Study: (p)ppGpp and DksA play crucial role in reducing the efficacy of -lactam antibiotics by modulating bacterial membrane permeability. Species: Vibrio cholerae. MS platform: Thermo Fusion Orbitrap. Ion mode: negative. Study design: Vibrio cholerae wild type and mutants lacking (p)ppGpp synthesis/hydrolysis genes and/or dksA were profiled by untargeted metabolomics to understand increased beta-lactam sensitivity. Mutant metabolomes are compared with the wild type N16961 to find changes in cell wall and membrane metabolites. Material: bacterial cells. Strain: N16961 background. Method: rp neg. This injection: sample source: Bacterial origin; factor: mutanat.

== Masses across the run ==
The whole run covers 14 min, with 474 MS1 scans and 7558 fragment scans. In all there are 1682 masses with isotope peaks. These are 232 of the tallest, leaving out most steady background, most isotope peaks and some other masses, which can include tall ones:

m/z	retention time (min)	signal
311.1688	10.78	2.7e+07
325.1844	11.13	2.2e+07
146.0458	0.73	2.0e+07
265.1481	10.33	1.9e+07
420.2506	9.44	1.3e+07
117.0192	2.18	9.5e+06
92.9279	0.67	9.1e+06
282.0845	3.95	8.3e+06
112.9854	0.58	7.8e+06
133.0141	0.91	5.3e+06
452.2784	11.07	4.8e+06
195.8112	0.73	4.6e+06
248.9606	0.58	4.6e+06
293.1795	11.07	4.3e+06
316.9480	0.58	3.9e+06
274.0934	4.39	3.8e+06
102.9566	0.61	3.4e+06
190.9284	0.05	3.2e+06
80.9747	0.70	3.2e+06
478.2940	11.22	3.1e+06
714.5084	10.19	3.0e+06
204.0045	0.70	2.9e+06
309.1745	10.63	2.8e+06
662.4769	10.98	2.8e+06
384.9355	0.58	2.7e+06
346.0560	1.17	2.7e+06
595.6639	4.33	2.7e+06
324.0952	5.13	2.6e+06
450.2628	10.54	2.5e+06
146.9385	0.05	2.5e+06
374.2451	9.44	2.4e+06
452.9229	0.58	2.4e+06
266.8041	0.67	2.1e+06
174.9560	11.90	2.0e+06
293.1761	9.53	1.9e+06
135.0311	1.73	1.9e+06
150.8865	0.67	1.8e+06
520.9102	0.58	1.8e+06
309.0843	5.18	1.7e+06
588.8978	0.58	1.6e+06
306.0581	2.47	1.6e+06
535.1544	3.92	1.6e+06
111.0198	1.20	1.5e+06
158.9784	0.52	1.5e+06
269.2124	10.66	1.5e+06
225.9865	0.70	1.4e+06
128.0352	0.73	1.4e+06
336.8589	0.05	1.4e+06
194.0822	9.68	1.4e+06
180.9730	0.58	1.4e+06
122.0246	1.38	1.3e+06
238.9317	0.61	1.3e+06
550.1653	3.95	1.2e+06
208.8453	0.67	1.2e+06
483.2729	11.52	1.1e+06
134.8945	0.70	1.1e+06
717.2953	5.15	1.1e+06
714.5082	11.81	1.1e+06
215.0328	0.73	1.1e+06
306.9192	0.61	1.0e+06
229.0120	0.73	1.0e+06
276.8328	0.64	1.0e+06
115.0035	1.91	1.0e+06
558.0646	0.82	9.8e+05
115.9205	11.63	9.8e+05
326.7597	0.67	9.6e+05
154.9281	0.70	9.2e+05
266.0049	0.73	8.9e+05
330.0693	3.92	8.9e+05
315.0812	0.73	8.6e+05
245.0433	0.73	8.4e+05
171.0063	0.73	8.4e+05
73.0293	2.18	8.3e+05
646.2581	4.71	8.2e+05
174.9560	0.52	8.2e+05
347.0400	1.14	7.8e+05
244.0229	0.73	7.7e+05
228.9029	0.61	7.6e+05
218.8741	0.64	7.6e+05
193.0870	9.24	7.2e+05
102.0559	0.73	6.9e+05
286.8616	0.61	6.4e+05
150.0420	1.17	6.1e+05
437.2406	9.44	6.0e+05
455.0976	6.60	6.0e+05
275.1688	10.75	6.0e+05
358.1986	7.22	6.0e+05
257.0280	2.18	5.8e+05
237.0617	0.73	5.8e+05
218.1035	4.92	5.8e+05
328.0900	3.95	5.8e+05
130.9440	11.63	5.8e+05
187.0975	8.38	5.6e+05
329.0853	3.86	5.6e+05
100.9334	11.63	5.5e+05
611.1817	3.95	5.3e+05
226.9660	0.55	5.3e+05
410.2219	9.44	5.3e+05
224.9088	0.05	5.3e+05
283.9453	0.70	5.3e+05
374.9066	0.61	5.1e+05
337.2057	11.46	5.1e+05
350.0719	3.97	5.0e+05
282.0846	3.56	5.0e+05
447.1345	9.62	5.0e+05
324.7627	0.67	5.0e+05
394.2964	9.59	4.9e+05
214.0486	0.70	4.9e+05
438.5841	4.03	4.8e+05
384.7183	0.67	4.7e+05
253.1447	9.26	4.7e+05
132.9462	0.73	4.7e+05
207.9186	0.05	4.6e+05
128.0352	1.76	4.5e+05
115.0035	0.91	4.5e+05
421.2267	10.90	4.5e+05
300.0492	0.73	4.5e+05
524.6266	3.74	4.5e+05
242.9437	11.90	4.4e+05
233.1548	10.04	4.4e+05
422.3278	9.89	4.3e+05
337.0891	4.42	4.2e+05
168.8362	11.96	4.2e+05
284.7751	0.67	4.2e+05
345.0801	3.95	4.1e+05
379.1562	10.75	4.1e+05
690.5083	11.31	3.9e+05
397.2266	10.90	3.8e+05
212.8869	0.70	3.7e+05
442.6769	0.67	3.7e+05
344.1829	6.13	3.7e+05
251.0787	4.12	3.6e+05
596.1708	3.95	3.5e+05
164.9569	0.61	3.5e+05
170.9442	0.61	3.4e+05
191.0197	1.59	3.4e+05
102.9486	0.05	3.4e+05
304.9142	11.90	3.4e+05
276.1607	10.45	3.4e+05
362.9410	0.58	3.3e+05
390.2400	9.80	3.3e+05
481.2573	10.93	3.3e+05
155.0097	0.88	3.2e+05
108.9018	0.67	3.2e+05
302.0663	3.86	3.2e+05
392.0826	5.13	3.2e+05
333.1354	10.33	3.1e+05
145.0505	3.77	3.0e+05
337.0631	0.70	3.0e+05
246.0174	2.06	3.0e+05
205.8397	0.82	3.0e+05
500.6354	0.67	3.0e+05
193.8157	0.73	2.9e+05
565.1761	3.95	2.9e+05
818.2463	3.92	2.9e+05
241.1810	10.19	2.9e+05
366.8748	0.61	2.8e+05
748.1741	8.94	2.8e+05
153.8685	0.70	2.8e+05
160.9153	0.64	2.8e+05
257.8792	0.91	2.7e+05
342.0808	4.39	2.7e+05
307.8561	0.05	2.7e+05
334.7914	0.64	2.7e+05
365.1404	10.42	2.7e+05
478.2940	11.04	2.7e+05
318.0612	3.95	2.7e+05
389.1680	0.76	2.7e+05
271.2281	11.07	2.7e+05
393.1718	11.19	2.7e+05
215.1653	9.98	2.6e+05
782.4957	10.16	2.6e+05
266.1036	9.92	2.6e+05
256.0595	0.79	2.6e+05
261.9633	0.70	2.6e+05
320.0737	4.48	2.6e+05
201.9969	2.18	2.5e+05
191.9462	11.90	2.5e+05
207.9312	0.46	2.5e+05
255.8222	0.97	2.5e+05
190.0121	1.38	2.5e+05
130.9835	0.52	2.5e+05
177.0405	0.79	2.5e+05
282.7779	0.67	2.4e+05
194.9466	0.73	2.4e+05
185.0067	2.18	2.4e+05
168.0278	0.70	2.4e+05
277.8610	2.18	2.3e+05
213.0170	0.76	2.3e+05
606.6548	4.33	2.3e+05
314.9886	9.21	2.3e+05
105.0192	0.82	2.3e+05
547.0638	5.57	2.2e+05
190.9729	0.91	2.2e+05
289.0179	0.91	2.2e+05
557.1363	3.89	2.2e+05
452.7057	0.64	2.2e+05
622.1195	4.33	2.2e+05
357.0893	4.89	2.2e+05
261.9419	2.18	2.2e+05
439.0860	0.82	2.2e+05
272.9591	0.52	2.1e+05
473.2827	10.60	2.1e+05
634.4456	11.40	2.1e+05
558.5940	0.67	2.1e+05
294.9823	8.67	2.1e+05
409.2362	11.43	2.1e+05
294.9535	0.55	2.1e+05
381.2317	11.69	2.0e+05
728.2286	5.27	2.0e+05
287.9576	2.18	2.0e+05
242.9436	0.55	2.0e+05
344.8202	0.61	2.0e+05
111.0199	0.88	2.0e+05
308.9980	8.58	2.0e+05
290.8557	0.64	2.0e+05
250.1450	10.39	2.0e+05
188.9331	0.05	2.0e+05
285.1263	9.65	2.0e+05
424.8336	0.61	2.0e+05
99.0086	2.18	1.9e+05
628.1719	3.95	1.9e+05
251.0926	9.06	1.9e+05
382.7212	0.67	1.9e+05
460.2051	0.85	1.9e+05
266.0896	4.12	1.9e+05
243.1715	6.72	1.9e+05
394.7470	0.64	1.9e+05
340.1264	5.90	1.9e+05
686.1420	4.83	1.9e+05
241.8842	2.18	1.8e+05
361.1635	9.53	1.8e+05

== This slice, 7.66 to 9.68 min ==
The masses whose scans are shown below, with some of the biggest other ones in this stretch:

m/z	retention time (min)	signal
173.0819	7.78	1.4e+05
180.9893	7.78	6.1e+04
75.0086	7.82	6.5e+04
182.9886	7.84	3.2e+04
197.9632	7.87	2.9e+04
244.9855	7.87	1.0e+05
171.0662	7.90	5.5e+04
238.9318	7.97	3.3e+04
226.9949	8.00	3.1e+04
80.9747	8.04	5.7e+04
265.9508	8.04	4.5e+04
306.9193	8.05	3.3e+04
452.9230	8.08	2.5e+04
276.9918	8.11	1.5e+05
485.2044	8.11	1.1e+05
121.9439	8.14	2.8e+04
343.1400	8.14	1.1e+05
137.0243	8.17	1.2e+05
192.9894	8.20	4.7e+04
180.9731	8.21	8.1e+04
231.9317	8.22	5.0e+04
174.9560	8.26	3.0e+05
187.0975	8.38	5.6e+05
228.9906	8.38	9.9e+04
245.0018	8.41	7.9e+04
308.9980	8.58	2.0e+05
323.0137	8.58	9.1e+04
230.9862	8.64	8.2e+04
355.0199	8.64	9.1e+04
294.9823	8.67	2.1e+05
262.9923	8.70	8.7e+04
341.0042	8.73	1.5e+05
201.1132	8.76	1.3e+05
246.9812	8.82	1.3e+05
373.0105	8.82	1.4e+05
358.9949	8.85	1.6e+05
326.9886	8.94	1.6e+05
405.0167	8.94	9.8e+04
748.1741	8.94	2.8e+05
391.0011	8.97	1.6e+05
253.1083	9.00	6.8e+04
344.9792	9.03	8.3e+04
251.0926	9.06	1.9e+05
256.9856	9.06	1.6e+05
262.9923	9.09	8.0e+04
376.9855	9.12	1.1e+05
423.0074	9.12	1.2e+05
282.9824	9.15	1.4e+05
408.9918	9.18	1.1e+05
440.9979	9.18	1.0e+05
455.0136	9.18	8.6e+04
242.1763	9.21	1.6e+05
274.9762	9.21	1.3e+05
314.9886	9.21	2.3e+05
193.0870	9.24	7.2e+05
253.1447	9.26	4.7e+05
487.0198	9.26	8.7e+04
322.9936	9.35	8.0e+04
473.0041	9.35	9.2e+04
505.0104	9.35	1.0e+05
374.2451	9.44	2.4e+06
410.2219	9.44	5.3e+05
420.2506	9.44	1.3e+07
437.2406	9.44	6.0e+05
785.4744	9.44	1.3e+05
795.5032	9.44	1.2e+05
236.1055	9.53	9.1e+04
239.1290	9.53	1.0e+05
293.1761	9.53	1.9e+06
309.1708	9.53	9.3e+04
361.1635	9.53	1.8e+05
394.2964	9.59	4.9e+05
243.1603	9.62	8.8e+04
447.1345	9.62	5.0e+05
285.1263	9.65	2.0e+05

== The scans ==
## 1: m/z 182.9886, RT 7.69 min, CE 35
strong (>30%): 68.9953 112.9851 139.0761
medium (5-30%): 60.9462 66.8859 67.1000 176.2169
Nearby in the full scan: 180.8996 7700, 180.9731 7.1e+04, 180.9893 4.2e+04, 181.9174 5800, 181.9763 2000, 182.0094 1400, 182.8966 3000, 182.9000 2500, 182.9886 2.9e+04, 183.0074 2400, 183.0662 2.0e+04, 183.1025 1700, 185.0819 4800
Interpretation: Composition C3HF6O2-; not identified further. A better scan would help confirm this. The spectrum may be mixed.
Annotated peaks: 112.9851 C2F3O2- loss of CHF3; 68.9953 CF3-

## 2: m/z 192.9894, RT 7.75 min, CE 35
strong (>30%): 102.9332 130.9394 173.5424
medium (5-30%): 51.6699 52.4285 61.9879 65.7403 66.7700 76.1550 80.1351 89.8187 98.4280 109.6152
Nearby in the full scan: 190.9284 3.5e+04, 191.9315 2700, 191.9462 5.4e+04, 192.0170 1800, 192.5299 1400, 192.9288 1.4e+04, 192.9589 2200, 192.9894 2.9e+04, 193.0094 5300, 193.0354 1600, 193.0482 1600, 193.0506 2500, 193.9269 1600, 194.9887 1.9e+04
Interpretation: Reads as inorganic or metal-containing ion. A better scan would help confirm this.

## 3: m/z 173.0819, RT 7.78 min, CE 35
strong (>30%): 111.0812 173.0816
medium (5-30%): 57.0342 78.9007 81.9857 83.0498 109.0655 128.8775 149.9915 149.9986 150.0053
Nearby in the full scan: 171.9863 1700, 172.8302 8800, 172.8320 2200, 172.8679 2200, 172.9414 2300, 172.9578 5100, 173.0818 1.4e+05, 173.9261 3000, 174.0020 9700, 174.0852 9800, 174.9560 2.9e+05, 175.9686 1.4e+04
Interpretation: [M-H]-, C8H14O4, O=C(O)CCCCCCC(=O)O, Suberic acid [level 2]. (Lipids and lipid-like molecules / Fatty Acyls).
Annotated peaks: 173.0816 C8H13O4- precursor; 111.0812 C7H11O- loss of CH2O3; 109.0655 C7H9O- loss of CH2O2 + H2O; 83.0498 C5H7O- loss of C3H6O3; 57.0342 C3H5O-

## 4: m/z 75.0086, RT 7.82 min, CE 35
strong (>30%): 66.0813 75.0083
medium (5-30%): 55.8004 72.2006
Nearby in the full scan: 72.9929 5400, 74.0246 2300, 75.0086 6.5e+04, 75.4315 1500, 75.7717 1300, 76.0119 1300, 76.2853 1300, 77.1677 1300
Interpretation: Composition C2H3O3-; not identified further. Possibly formed in the source.

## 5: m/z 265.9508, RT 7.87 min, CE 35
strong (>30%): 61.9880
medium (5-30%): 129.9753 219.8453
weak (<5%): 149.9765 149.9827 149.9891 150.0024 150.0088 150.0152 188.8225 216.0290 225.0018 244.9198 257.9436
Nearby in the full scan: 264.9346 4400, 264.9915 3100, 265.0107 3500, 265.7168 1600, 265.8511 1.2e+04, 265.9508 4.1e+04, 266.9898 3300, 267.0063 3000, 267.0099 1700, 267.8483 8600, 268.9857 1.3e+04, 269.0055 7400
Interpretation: Reads as salt cluster ion (C3H3NO9Na3-).

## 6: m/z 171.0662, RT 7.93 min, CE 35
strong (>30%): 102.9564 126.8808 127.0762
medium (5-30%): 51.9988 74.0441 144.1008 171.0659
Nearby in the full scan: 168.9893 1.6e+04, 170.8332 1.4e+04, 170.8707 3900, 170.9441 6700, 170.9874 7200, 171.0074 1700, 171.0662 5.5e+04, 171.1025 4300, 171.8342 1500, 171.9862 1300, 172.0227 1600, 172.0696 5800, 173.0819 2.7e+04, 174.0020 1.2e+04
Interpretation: Ion C8H11O4-, likely [M-H]- of C8H12O4; structure open. Some main peaks are unassigned, so the spectrum may be mixed.

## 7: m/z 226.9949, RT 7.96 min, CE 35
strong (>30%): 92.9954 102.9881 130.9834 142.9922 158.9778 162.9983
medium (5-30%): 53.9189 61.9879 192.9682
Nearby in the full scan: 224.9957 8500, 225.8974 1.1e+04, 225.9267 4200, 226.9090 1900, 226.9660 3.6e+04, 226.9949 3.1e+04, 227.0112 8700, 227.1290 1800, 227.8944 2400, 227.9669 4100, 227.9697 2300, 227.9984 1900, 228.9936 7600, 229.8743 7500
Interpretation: Composition C5H2F7O2-; not identified further. Some main peaks are unassigned, so the spectrum may be mixed. The spectrum may be mixed.

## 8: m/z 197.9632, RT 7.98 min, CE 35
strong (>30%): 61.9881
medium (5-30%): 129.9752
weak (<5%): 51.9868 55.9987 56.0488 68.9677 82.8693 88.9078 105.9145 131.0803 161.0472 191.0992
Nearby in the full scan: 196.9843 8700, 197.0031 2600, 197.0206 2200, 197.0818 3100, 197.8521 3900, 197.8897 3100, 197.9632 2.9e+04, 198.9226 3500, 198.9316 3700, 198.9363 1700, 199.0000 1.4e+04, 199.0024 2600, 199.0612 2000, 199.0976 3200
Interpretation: Reads as salt cluster ion (C2H2NO7Na2-).

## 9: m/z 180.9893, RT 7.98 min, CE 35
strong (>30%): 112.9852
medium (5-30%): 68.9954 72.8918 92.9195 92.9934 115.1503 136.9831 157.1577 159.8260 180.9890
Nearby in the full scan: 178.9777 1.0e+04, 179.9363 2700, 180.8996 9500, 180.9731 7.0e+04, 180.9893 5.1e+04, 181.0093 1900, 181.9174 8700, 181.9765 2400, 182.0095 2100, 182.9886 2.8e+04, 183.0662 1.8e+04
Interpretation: Reads as inorganic or metal-containing ion. The spectrum may be mixed.

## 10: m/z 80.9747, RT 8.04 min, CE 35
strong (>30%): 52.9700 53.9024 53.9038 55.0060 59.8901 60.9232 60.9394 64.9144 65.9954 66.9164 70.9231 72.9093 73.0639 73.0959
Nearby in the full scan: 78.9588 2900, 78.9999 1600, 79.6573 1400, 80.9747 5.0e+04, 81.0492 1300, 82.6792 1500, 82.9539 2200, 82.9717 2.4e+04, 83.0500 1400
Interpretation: Reads as inorganic or metal-containing ion.

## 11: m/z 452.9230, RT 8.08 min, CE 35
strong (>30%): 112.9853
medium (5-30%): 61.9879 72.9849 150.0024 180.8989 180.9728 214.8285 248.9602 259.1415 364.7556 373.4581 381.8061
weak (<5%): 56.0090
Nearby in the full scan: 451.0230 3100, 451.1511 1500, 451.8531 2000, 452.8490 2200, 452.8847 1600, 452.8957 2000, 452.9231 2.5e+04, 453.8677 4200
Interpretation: Reads as inorganic or metal-containing ion.

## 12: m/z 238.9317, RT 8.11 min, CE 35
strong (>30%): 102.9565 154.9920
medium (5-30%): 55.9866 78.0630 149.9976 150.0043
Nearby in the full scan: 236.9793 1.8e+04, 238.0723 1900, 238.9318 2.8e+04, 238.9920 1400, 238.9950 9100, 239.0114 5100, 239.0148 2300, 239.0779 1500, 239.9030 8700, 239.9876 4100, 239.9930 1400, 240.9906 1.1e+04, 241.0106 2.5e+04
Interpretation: Reads as salt cluster ion (C3H3O6ClNa3-). A better scan would help confirm this.

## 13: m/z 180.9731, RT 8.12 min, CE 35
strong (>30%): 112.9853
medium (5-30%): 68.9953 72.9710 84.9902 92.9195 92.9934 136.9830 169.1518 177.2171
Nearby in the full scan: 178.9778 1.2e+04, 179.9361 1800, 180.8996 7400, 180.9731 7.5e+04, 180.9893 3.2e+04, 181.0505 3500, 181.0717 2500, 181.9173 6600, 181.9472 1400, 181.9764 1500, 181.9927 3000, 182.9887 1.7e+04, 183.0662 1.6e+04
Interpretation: [M-H+HCOONa]- of C2HF3O2, probably Trifluoroacetic acid, O=C(O)C(F)(F)F. Likely class: Carboxylic acids and derivatives. This ion alone may not settle the call.
Annotated peaks: 136.9830 C2HF3NaO2- loss of CO2; 112.9853 C2F3O2- loss of CHNaO2; 84.9902 CF3O- loss of C2HNaO3; 68.9953 CF3-

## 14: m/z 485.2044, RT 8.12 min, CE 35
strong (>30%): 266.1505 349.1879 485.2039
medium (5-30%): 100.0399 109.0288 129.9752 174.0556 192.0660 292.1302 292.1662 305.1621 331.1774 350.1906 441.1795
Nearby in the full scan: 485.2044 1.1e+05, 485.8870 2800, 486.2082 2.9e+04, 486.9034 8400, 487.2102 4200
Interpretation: Ion C24H29N4O7-, likely [M-H]- of C24H30N4O7; structure open. Likely class: Benzene and substituted derivatives.
Annotated peaks: 485.2039 C24H29N4O7- precursor; 349.1879 C17H25N4O4-; 331.1774 C17H23N4O3-; 305.1621 C15H21N4O3-; 292.1662 C15H22N3O3-; 292.1302 C14H18N3O4-; 266.1505 C13H20N3O3-; 192.0660 C10H10NO3-; 174.0556 C10H8NO2-; 109.0288 C6H5O2-; 100.0399 C4H6NO2-
Ranked candidates for C24H30N4O7 [M-H]-: CC1OC(c2cccc(O)c2O)=NC1C(=O)NCCCNCCCNC(=O)c1cccc(O)c1O (in silico), p=0.22; CC1OC(c2ccc(O)c(O)c2)=NC1C(=O)NCCCNCCCNC(=O)c1cccc(O)c1O, p=0.05; none of these, p=0.73

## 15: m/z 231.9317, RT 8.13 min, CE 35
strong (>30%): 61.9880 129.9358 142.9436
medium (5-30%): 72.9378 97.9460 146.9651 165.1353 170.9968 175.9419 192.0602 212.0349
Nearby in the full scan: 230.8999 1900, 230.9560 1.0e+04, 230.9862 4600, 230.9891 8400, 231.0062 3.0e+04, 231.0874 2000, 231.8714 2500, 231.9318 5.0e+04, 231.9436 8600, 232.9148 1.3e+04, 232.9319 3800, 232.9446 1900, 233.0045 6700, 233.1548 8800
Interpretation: Reads as inorganic or metal-containing ion.

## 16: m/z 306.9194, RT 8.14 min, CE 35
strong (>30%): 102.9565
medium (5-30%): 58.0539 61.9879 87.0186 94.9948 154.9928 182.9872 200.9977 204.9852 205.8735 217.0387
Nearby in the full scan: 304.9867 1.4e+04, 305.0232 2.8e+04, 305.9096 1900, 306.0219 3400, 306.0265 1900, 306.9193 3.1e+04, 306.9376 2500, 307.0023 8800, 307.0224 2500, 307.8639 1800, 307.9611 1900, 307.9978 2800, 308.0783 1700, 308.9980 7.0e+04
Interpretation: Reads as inorganic or metal-containing ion.

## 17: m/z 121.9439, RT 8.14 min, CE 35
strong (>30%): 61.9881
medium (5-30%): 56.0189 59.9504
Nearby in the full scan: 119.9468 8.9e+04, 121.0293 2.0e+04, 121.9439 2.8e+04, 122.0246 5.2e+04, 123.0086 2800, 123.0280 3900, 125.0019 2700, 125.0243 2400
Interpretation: Reads as inorganic or metal-containing ion. A better scan would help confirm this. The spectrum may be mixed.

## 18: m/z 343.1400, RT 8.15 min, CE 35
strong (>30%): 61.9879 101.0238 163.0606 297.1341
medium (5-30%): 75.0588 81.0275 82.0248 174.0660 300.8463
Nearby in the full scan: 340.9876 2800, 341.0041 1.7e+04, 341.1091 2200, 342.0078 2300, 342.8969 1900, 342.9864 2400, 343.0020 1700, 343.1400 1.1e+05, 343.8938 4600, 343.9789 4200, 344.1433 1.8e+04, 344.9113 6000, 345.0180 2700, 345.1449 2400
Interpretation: Ion formula probably C16H23O8-. A better scan would help confirm this.
Annotated peaks: 297.1341 C15H21O6- loss of CH2O2; 163.0606 C6H11O5-; 101.0238 C4H5O3-

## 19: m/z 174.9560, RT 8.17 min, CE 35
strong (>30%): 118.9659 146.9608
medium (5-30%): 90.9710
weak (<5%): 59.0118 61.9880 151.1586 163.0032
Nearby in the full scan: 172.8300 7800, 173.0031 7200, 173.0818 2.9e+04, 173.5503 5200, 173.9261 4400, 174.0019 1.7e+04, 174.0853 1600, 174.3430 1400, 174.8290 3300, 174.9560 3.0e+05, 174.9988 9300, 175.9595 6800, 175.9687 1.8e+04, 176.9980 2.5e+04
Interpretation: Reads as calcium adduct ion (CaC3H3O6-).

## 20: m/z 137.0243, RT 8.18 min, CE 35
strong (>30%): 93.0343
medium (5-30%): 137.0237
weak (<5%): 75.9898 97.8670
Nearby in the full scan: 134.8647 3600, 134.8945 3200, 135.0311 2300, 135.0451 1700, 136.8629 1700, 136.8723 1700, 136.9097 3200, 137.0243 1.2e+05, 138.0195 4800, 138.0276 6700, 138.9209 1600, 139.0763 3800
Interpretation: Ion C7H5O3-, likely [M-H]- of C7H6O3; structure open.
Annotated peaks: 137.0237 C7H5O3- precursor; 93.0343 C6H5O- loss of CO2
Ranked candidates for C7H6O3 [M-H]-: Salicylic acid, O=C(O)c1ccccc1O, p=0.34; none of these, p=0.66

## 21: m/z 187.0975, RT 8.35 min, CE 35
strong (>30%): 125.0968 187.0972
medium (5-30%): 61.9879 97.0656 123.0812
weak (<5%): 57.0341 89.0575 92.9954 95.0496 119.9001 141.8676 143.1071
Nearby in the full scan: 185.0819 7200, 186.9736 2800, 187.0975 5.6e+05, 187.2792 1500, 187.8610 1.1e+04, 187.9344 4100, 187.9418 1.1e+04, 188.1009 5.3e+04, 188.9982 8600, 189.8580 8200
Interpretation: [M-H]- of Azelaic acid (C9H16O4); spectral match. O=C(O)CCCCCCCC(=O)O In shorthand, FA 9:1;O2. Class: Fatty Acyls.
Annotated peaks: 187.0972 C9H15O4- precursor; 143.1071 C8H15O2- loss of CO2; 125.0968 C8H13O- loss of CH2O3; 123.0812 C8H11O- loss of CH2O2 + H2O; 97.0656 C6H9O- loss of C3H6O3; 95.0496 C6H7O- loss of C3H8O3; 57.0341 C3H5O-

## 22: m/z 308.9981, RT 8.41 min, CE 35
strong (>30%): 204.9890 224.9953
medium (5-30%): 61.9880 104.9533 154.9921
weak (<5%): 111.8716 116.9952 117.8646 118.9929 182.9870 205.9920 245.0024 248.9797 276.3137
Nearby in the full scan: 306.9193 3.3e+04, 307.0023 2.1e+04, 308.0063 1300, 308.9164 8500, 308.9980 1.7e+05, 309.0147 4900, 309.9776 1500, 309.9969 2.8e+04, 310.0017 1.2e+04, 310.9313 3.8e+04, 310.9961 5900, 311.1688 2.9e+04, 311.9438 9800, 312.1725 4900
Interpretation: Ion C7H5F7NaO4-, likely [M-H+HCOONa]- of C6H5F7O2; structure open. This ion alone may not settle the call.
Annotated peaks: 224.9953 C6H3F5NaO2- loss of CH2F2O2

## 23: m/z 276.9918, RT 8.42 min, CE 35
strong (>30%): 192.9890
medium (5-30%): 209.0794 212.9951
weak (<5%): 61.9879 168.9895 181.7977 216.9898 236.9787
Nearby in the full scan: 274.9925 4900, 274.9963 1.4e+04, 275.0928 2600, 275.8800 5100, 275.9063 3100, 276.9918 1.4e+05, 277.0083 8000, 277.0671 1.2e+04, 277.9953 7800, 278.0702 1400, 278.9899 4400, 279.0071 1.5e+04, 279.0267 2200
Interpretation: Composition C6H4F6NaO4-; not identified further. This ion alone may not settle the call.
Annotated peaks: 212.9951 C5H3F5NaO2- loss of CHFO2; 192.9890 C5H2F4NaO2- loss of CH2F2O2

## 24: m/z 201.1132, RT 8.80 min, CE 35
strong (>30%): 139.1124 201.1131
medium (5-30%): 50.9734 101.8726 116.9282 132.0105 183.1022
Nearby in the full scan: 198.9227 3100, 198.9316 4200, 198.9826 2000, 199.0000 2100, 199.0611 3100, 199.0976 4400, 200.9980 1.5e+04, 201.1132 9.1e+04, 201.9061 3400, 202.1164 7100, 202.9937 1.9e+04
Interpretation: Ion C10H17O4-, likely [M-H]- of C10H18O4; structure open. Likely class: Fatty Acyls.
Annotated peaks: 201.1131 C10H17O4- precursor; 183.1022 C10H15O3- loss of H2O; 139.1124 C9H15O- loss of CH2O3

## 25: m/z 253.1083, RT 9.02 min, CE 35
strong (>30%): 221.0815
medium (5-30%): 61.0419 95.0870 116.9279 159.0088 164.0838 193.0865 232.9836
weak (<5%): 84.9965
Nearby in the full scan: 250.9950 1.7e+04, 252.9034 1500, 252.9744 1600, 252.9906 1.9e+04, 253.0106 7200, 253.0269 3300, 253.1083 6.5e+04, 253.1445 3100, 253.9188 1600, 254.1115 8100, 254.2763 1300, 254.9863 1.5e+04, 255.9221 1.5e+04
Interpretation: Composition C13H17O5-; not identified further.
Annotated peaks: 221.0815 C12H13O4- loss of CH4O; 193.0865 C11H13O3- loss of C2H4O2; 95.0870 C7H11-

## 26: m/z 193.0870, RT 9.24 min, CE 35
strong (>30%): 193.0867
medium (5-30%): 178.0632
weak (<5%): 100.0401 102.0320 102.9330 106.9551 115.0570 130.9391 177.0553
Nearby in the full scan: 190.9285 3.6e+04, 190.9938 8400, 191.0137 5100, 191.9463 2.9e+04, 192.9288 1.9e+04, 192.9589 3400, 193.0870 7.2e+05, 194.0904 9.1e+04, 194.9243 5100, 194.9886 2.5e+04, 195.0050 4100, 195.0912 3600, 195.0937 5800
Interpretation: Ion C11H13O3-, likely [M-H]- of C11H14O3; structure open.
Annotated peaks: 193.0867 C11H13O3- precursor; 178.0632 C10H10O3-•; 177.0553 C10H9O3- loss of CH4

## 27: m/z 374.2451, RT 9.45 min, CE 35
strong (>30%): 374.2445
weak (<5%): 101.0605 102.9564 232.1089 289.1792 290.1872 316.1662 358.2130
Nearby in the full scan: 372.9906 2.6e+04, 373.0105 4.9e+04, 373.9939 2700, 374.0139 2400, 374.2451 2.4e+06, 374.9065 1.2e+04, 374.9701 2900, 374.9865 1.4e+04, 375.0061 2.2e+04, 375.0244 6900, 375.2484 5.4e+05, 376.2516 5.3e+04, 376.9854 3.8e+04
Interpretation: Composition C21H32N3O3-; not identified further. Likely class: Benzene and substituted derivatives.
Annotated peaks: 374.2445 C21H32N3O3- precursor; 358.2130 C20H28N3O3- loss of CH4; 316.1662 C17H22N3O3- loss of C4H10; 290.1872 C16H24N3O2- loss of C5H8O; 289.1792 C16H23N3O2-•; 232.1089 C12H14N3O2-; 101.0605 C5H9O2-

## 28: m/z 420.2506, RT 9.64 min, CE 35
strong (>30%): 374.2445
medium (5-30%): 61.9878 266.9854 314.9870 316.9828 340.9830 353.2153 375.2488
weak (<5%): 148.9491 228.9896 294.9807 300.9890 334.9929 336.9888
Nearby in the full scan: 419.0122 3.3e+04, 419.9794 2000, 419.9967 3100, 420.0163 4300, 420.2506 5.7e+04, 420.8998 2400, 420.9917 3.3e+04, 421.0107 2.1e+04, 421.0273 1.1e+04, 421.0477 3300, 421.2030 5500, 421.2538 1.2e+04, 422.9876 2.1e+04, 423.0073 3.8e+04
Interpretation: Comes out with scan 27, and together they fit one molecule, C21H33N3O3, as [M-H]- there and [M+HCOO]- here. That would make the ion C22H34N3O5-.
Annotated peaks: 374.2445 C21H32N3O3- loss of CH2O2

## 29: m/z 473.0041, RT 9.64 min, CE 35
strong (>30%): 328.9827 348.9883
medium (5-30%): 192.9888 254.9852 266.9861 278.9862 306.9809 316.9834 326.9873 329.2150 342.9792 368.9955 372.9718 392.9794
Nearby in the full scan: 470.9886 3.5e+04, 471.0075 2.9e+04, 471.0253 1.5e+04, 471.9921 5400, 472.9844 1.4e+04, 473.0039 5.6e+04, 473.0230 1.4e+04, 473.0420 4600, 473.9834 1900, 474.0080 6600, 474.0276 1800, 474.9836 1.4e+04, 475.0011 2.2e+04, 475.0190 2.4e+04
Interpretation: Reads as inorganic or metal-containing ion.

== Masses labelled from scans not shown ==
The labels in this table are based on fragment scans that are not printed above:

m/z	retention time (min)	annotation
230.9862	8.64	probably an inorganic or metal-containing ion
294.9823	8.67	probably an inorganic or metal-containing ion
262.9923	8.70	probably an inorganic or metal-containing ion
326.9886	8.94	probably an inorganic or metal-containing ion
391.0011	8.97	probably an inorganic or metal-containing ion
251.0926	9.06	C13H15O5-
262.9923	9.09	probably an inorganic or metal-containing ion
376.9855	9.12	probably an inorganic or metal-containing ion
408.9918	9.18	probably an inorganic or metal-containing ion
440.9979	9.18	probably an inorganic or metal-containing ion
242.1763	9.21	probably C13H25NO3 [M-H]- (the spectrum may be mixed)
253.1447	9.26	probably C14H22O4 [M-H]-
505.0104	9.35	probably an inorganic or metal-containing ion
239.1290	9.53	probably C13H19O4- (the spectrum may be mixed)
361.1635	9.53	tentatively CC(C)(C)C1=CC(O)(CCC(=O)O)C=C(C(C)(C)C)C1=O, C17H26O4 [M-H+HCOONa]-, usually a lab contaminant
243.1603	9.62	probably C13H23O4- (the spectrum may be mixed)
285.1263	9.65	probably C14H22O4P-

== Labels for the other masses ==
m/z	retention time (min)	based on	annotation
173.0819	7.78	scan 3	putatively Suberic acid, C8H14O4 [M-H]-
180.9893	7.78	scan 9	probably an inorganic or metal-containing ion
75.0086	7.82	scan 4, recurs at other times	probably C2H3O3- (perhaps background, or a peak's tail)
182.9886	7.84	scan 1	probably C3HF6O2- (the spectrum may be mixed)
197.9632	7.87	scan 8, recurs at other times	probably a salt cluster ion (perhaps background, or a peak's tail)
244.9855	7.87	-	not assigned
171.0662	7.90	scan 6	probably C8H12O4 [M-H]- (the spectrum may be mixed)
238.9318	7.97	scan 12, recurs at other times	probably a salt cluster ion (perhaps background, or a peak's tail)
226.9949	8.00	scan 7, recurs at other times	probably C5H2F7O2- (the spectrum may be mixed) (perhaps background, or a peak's tail)
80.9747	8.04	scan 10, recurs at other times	probably an inorganic or metal-containing ion (perhaps background, or a peak's tail)
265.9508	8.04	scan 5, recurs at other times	probably a salt cluster ion (perhaps background, or a peak's tail)
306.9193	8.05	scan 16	probably an inorganic or metal-containing ion
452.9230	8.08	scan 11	probably an inorganic or metal-containing ion
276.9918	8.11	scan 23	probably C6H4F6NaO4-
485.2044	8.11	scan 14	probably C24H30N4O7 [M-H]-
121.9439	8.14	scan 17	probably an inorganic or metal-containing ion
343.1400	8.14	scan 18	tentatively C16H23O8-
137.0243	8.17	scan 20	probably C7H6O3 [M-H]-
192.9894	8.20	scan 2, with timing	probably an in-source fragment of the molecule that gives 276.9918 (C6H4F6NaO4-)
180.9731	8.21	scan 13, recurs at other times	likely Trifluoroacetic acid, C2HF3O2 [M-H+HCOONa]-, usually a lab contaminant (perhaps background, or a peak's tail)
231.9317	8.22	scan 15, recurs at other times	probably an inorganic or metal-containing ion (perhaps background, or a peak's tail)
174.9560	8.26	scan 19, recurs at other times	probably a calcium adduct ion (perhaps background, or a peak's tail)
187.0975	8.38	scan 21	putatively Azelaic acid, C9H16O4 [M-H]-
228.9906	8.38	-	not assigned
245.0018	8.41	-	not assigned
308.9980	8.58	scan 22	probably C6H5F7O2 [M-H+HCOONa]-
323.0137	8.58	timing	probably [M-H+CH3COONa]- of the molecule that gives 308.9980 (C6H5F7O2)
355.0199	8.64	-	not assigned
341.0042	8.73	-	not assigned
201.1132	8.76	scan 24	probably C10H18O4 [M-H]-
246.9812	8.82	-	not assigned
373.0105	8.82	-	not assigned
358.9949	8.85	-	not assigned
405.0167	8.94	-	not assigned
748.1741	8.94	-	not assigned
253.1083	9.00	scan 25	C13H17O5-
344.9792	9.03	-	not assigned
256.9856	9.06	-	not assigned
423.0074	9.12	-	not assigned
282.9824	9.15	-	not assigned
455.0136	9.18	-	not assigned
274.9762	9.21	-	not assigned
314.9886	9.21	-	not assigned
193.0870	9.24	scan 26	probably C11H14O3 [M-H]-
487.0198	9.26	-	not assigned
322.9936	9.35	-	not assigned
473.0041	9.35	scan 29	probably an inorganic or metal-containing ion
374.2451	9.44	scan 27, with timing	probably [M-H]- of the molecule that gives 420.2506 (C21H33N3O3)
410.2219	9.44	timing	probably [M+Cl]- of the molecule that gives 420.2506 (C21H33N3O3)
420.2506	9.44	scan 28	probably C22H34N3O5-, which with 374.2451, 410.2219 and 437.2406 fits [M+HCOO]- of C21H33N3O3
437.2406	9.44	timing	probably [M+NO3]- of the molecule that gives 420.2506 (C21H33N3O3)
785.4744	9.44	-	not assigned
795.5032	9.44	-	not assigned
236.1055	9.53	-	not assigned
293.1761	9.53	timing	probably [M-H]- of the molecule that gives 361.1635 (tentatively CC(C)(C)C1=CC(O)(CCC(=O)O)C=C(C(C)(C)C)C1=O), usually a lab contaminant
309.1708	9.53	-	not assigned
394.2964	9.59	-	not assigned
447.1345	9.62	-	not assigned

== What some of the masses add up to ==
- At 8.58 min, 2 masses probably come from one molecule, C6H5F7O2: 308.9980 [M-H+HCOONa]- and 323.0137 [M-H+CH3COONa]-.
- At 9.44 min, 4 masses probably come from one molecule, C21H33N3O3: 420.2506 [M+HCOO]-, 374.2451 [M-H]-, 410.2219 [M+Cl]- and 437.2406 [M+NO3]-.
- At 9.53 min, 2 masses probably come from one molecule, tentatively CC(C)(C)C1=CC(O)(CCC(=O)O)C=C(C(C)(C)C)C1=O (C17H26O4), usually a lab contaminant: 361.1635 [M-H+HCOONa]- and 293.1761 [M-H]-.